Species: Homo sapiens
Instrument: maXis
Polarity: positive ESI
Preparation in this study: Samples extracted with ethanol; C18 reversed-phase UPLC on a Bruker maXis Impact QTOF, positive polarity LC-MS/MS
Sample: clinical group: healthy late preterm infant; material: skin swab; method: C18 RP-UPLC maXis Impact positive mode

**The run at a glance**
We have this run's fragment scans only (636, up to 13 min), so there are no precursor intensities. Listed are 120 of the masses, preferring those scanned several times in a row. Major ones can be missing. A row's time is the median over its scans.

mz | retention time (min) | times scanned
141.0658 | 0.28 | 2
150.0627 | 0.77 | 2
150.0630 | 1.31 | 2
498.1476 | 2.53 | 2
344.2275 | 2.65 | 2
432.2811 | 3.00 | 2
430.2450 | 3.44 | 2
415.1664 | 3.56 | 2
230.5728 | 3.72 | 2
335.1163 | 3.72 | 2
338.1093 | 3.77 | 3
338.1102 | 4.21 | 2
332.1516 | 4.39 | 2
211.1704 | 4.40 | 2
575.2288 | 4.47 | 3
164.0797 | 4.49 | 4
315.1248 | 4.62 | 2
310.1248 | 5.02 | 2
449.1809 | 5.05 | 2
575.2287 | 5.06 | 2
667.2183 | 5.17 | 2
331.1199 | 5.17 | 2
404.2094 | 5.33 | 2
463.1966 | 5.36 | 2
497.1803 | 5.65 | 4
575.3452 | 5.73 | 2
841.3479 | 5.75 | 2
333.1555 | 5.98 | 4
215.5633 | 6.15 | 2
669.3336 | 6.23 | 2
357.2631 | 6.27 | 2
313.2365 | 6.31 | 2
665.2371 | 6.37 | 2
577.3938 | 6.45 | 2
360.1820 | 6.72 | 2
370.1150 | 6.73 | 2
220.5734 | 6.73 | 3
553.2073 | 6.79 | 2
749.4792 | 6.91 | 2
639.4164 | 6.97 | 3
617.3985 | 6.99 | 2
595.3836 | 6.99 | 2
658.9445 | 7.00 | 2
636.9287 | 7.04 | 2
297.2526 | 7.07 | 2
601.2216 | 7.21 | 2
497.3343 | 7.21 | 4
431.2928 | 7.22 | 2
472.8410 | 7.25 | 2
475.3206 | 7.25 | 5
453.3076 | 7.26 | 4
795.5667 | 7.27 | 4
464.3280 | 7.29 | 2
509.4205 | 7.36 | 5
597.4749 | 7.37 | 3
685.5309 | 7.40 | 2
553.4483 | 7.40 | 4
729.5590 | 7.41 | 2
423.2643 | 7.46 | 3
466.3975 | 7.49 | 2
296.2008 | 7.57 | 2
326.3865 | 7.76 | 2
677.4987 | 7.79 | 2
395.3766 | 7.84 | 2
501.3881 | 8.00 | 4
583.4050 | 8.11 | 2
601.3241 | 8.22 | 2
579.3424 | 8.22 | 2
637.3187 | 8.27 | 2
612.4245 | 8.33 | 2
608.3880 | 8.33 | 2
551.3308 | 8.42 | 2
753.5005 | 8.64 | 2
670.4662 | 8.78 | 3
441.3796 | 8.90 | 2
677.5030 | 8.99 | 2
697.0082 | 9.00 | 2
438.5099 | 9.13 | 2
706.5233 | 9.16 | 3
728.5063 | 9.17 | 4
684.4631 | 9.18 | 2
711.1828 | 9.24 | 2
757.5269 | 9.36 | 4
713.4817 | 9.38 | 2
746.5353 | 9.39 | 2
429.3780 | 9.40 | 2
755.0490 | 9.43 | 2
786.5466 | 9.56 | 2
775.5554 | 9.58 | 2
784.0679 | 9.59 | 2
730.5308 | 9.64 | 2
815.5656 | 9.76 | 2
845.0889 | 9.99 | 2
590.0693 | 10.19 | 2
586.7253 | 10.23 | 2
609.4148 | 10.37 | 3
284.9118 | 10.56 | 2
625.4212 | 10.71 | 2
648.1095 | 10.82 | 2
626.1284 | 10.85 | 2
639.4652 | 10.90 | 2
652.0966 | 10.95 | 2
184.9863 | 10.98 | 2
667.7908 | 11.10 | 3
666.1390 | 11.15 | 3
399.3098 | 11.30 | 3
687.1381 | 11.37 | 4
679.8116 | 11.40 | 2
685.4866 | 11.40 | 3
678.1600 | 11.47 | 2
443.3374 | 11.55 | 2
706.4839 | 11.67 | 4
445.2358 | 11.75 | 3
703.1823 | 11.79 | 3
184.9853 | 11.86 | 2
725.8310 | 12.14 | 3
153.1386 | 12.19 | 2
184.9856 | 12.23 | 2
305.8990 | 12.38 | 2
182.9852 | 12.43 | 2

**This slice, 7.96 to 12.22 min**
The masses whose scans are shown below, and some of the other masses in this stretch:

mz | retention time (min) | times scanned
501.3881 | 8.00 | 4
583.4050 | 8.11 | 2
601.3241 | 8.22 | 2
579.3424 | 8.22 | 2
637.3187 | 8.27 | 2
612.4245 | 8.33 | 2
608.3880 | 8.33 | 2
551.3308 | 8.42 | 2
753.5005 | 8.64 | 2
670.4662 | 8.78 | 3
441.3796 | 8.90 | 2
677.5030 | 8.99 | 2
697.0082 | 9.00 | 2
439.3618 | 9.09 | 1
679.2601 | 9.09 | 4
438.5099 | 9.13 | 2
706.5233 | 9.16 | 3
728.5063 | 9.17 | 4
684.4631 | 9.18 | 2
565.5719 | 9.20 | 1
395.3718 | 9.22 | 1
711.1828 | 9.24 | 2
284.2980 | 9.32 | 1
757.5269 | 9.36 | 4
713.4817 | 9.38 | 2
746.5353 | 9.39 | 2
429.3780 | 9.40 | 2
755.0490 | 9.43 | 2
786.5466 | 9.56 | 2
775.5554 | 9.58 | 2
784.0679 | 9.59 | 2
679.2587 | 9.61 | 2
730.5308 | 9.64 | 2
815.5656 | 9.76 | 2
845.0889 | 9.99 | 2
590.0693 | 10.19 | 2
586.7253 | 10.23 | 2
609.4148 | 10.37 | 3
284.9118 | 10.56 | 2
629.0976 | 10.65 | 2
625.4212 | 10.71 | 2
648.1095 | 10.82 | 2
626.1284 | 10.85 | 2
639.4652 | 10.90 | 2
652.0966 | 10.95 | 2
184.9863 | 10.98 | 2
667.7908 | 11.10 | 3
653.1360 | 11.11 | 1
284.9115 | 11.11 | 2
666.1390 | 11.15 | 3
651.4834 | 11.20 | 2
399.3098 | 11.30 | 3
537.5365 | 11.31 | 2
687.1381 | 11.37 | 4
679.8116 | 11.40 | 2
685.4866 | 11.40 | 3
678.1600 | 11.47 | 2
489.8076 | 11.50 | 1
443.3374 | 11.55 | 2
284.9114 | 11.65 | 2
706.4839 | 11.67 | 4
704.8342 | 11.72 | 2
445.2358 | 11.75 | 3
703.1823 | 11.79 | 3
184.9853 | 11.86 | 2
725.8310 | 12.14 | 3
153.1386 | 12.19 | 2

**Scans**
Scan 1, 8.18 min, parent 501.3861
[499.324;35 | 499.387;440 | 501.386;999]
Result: Tentative composition C30H54NaO4+. This ion alone may not settle the call.

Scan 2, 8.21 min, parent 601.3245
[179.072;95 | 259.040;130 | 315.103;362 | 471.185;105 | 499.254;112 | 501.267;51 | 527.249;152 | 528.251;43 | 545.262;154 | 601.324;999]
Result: Mass differences fit C4H8 to 545.262. Ranked ion formulas (unconfirmed): C30H49O12+ 0.18.

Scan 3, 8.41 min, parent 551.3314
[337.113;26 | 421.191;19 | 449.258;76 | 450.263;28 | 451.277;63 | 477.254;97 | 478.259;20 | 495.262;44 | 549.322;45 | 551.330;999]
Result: Tentative composition C33H44FN2O4+. A better scan would help confirm this.
Ranked candidates for C33H43FN2O4 [M+H]+: Cc1nc2c(cc(C3CCC(C)(C)CC3)n2C)c(-c2cc(F)c3c(c2C)CCCO3)c1C(OC(C)(C)C)C(=O)O 0.27; something else 0.73
Annotated peaks: 551.330 C33H44FN2O4+ (precursor); 495.262 C29H36FN2O4+; 477.254 C29H34FN2O3+; 421.191 C25H26FN2O3+

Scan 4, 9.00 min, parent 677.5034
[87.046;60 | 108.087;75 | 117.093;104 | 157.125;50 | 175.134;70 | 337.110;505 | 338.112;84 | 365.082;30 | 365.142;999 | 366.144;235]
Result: Tentative composition C37H70N2NaO7+. A better scan would help confirm this.

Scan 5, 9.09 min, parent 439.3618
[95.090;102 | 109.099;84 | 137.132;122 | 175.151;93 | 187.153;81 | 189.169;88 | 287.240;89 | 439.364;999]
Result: The ion is C30H47O2+. A better scan would help confirm this.

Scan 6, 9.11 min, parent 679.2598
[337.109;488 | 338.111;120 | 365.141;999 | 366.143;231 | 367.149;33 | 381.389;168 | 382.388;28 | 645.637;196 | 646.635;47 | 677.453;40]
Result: Ranked ion formulas (unconfirmed): C33H43O15+ 0.36.

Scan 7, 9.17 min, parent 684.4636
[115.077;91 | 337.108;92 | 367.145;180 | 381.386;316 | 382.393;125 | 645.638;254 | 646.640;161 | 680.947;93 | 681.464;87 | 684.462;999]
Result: Fragments with one fitting formula: 115.077 C6H11O2+.

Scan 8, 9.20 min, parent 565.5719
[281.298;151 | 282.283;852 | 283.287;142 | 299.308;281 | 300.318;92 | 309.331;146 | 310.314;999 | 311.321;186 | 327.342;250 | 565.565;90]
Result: [M+H]+ of C36H72N2O2; a weak lead is N-[2-(hexadecanoylamino)ethyl]octadecanamide, CCCCCCCCCCCCCCCCCC(=O)NCCNC(=O)CCCCCCCCCCCCCCC or something close to it. A better scan would help confirm this.
Annotated peaks: 565.565 C36H73N2O2+ (precursor); 310.314 C20H40NO+; 299.308 C18H39N2O+; 282.283 C18H36NO+; 281.298 C18H37N2+

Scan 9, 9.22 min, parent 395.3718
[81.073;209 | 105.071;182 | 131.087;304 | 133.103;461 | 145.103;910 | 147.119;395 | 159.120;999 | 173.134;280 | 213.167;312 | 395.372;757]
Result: Tentative composition C29H47+. A better scan would help confirm this.
Ranked candidates: Ikshusterol, CCC(CCC(C)C1CCC2C3C(O)C=C4CC(O)CCC4(C)C3CCC12C)C(C)C as [M+H-2H2O]+ 0.13; Stigmast-4-ene-3,6-diol, CCC(CCC(C)C1CCC2C3CC(O)C4=CC(O)CCC4(C)C3CCC12C)C(C)C as [M+H-2H2O]+ 0.03; CCC(CCC(C)C1CCC2C3C=CC4=CC=CCC4(C)C3CCC12C)C(C)C as [M+H]+ 0.03; something else 0.81
Annotated peaks: 395.372 C29H47+ (precursor); 173.134 C13H17+; 145.103 C11H13+; 133.103 C10H13+; 131.087 C10H11+; 105.071 C8H9+

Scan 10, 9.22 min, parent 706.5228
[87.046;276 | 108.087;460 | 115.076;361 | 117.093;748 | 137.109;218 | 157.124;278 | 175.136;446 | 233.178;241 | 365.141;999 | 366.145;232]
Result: Fragments with one fitting formula: 137.109 C8H13N2+, 117.093 C6H13O2+, 87.046 C4H7O2+.

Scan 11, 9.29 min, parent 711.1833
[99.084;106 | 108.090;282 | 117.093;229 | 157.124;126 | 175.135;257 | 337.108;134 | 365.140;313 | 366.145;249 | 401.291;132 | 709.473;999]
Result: Fragments with one fitting formula: 117.093 C6H13O2+.

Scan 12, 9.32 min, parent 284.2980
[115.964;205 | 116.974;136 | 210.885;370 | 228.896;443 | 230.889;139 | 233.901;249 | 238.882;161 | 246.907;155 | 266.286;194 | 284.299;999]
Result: Likely inorganic or metal-containing ion.

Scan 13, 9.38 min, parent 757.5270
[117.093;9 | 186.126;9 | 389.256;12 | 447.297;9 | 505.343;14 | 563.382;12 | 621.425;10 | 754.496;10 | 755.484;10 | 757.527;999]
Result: Tentative composition C42H75N2NaO6P+. This ion alone may not settle the call.

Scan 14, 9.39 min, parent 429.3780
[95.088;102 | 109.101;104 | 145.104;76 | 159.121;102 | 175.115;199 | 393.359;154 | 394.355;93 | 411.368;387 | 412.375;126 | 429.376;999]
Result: The ion is C29H49O2+. A better scan would help confirm this.

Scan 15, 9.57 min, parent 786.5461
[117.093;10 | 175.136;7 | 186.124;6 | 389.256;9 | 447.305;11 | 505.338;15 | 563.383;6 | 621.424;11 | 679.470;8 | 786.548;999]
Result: Tentative composition C44H78NNaO7P+. This ion alone may not settle the call.
Annotated peaks: 786.548 C44H78NNaO7P+ (precursor); 186.124 C11H17NNa+

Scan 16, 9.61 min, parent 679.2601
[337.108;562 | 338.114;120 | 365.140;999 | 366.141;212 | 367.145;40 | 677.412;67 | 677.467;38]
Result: Ranked ion formulas (unconfirmed): C33H43O15+ 0.36.

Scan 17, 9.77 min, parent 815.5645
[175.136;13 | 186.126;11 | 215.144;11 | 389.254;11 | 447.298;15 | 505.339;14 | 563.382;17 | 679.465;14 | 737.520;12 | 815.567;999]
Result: Tentative composition C46H81NaO8P+. This ion alone may not settle the call.
Annotated peaks: 815.567 C46H81NaO8P+ (precursor); 215.144 C15H19O+

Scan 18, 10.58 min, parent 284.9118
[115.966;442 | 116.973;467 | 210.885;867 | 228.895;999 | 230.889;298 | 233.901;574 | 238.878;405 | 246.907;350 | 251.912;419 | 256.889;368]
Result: Likely inorganic or metal-containing ion.

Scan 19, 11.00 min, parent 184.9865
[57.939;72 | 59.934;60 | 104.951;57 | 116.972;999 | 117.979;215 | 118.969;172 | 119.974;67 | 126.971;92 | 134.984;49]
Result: Likely inorganic or metal-containing ion.

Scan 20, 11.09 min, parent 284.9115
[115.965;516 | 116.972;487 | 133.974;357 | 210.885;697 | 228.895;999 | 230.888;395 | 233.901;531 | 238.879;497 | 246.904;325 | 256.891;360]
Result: Likely inorganic or metal-containing ion.

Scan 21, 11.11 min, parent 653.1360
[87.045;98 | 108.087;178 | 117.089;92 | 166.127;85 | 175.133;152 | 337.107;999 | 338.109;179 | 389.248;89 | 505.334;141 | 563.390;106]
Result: Fragments with one fitting formula: 87.045 C4H7O2+.

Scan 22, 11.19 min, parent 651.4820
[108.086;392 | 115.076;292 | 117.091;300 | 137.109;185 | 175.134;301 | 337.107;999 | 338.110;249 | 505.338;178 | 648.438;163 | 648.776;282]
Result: Fragments with one fitting formula: 137.109 C8H13N2+.

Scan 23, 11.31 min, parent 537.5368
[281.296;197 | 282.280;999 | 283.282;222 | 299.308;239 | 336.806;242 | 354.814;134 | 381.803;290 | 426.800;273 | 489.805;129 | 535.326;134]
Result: [M+H]+ of C34H68N2O2; a weak lead is N-[2-(hexadecanoylamino)ethyl]hexadecanamide, CCCCCCCCCCCCCCCC(=O)NCCNC(=O)CCCCCCCCCCCCCCC or something close to it. Much of the strong signal is not assigned to this ion.

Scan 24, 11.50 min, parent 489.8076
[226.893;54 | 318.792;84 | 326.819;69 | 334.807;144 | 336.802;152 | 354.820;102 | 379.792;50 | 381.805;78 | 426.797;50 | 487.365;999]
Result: Likely inorganic or metal-containing ion.

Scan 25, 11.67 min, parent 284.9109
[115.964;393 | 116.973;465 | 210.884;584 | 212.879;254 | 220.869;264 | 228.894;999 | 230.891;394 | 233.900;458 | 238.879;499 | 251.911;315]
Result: Likely inorganic or metal-containing ion.

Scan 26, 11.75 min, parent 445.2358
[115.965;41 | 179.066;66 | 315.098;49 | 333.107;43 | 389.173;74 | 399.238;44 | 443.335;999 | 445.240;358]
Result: Tentative composition C20H39NaO7P+. A better scan would help confirm this. Much of the strong signal is not assigned to this ion.

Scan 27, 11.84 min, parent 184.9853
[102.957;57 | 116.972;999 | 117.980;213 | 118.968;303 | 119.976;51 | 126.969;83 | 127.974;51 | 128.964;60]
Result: Likely inorganic or metal-containing ion.

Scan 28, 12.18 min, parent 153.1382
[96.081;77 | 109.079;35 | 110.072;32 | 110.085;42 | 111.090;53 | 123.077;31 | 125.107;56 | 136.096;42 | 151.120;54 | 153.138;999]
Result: The ion is C9H17N2+.

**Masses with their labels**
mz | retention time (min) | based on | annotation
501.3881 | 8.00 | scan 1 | tentatively C30H54NaO4+
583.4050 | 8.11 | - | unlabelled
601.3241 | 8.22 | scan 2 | unlabelled
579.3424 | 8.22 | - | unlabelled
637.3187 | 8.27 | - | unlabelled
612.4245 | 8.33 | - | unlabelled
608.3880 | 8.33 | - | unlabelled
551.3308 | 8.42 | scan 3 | tentatively C33H44FN2O4+
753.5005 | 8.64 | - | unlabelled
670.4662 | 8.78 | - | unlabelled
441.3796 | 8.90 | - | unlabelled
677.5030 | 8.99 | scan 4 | tentatively C37H70N2NaO7+
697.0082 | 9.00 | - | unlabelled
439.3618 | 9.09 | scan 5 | probably C30H47O2+
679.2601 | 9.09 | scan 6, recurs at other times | unlabelled (perhaps background, or a peak's tail)
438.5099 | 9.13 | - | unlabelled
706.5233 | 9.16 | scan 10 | unlabelled
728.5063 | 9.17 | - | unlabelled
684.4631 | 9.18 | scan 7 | unlabelled
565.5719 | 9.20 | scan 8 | tentatively N-[2-(hexadecanoylamino)ethyl]octadecanamide or an isomer, C36H72N2O2 [M+H]+, usually a lab contaminant
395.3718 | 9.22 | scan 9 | tentatively C29H47+
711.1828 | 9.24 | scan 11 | unlabelled
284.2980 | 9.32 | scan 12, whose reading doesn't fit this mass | unlabelled
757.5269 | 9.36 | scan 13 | tentatively C42H75N2NaO6P+
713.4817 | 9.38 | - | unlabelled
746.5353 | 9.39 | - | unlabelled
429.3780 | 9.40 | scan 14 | probably C29H49O2+
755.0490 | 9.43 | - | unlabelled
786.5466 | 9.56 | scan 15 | tentatively C44H78NNaO7P+
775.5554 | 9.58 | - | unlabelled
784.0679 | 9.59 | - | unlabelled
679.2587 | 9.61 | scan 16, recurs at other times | unlabelled (perhaps background, or a peak's tail)
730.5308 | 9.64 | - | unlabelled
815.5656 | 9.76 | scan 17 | tentatively C46H81NaO8P+
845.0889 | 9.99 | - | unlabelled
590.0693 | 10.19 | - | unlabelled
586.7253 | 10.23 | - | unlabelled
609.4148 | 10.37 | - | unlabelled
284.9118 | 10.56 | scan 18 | probably an inorganic or metal-containing ion
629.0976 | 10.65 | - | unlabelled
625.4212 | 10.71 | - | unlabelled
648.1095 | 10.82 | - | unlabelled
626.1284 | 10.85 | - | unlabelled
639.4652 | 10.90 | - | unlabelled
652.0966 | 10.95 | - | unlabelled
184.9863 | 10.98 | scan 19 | probably an inorganic or metal-containing ion
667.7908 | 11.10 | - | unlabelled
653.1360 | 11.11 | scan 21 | unlabelled
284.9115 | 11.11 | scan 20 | probably an inorganic or metal-containing ion
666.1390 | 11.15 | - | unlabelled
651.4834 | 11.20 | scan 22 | unlabelled
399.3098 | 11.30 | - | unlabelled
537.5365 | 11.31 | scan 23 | tentatively N-[2-(hexadecanoylamino)ethyl]hexadecanamide or an isomer, C34H68N2O2 [M+H]+ (the spectrum may be mixed), usually a lab contaminant
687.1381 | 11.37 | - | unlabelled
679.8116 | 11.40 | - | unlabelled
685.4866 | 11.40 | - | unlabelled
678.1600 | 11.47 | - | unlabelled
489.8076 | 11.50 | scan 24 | probably an inorganic or metal-containing ion
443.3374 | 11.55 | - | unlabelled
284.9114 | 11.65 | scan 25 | probably an inorganic or metal-containing ion
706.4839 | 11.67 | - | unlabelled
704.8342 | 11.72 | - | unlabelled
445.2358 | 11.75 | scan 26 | tentatively C20H39NaO7P+ (the spectrum may be mixed)
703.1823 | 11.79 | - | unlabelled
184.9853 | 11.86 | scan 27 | probably an inorganic or metal-containing ion
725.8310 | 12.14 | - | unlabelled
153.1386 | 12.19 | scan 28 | probably C9H17N2+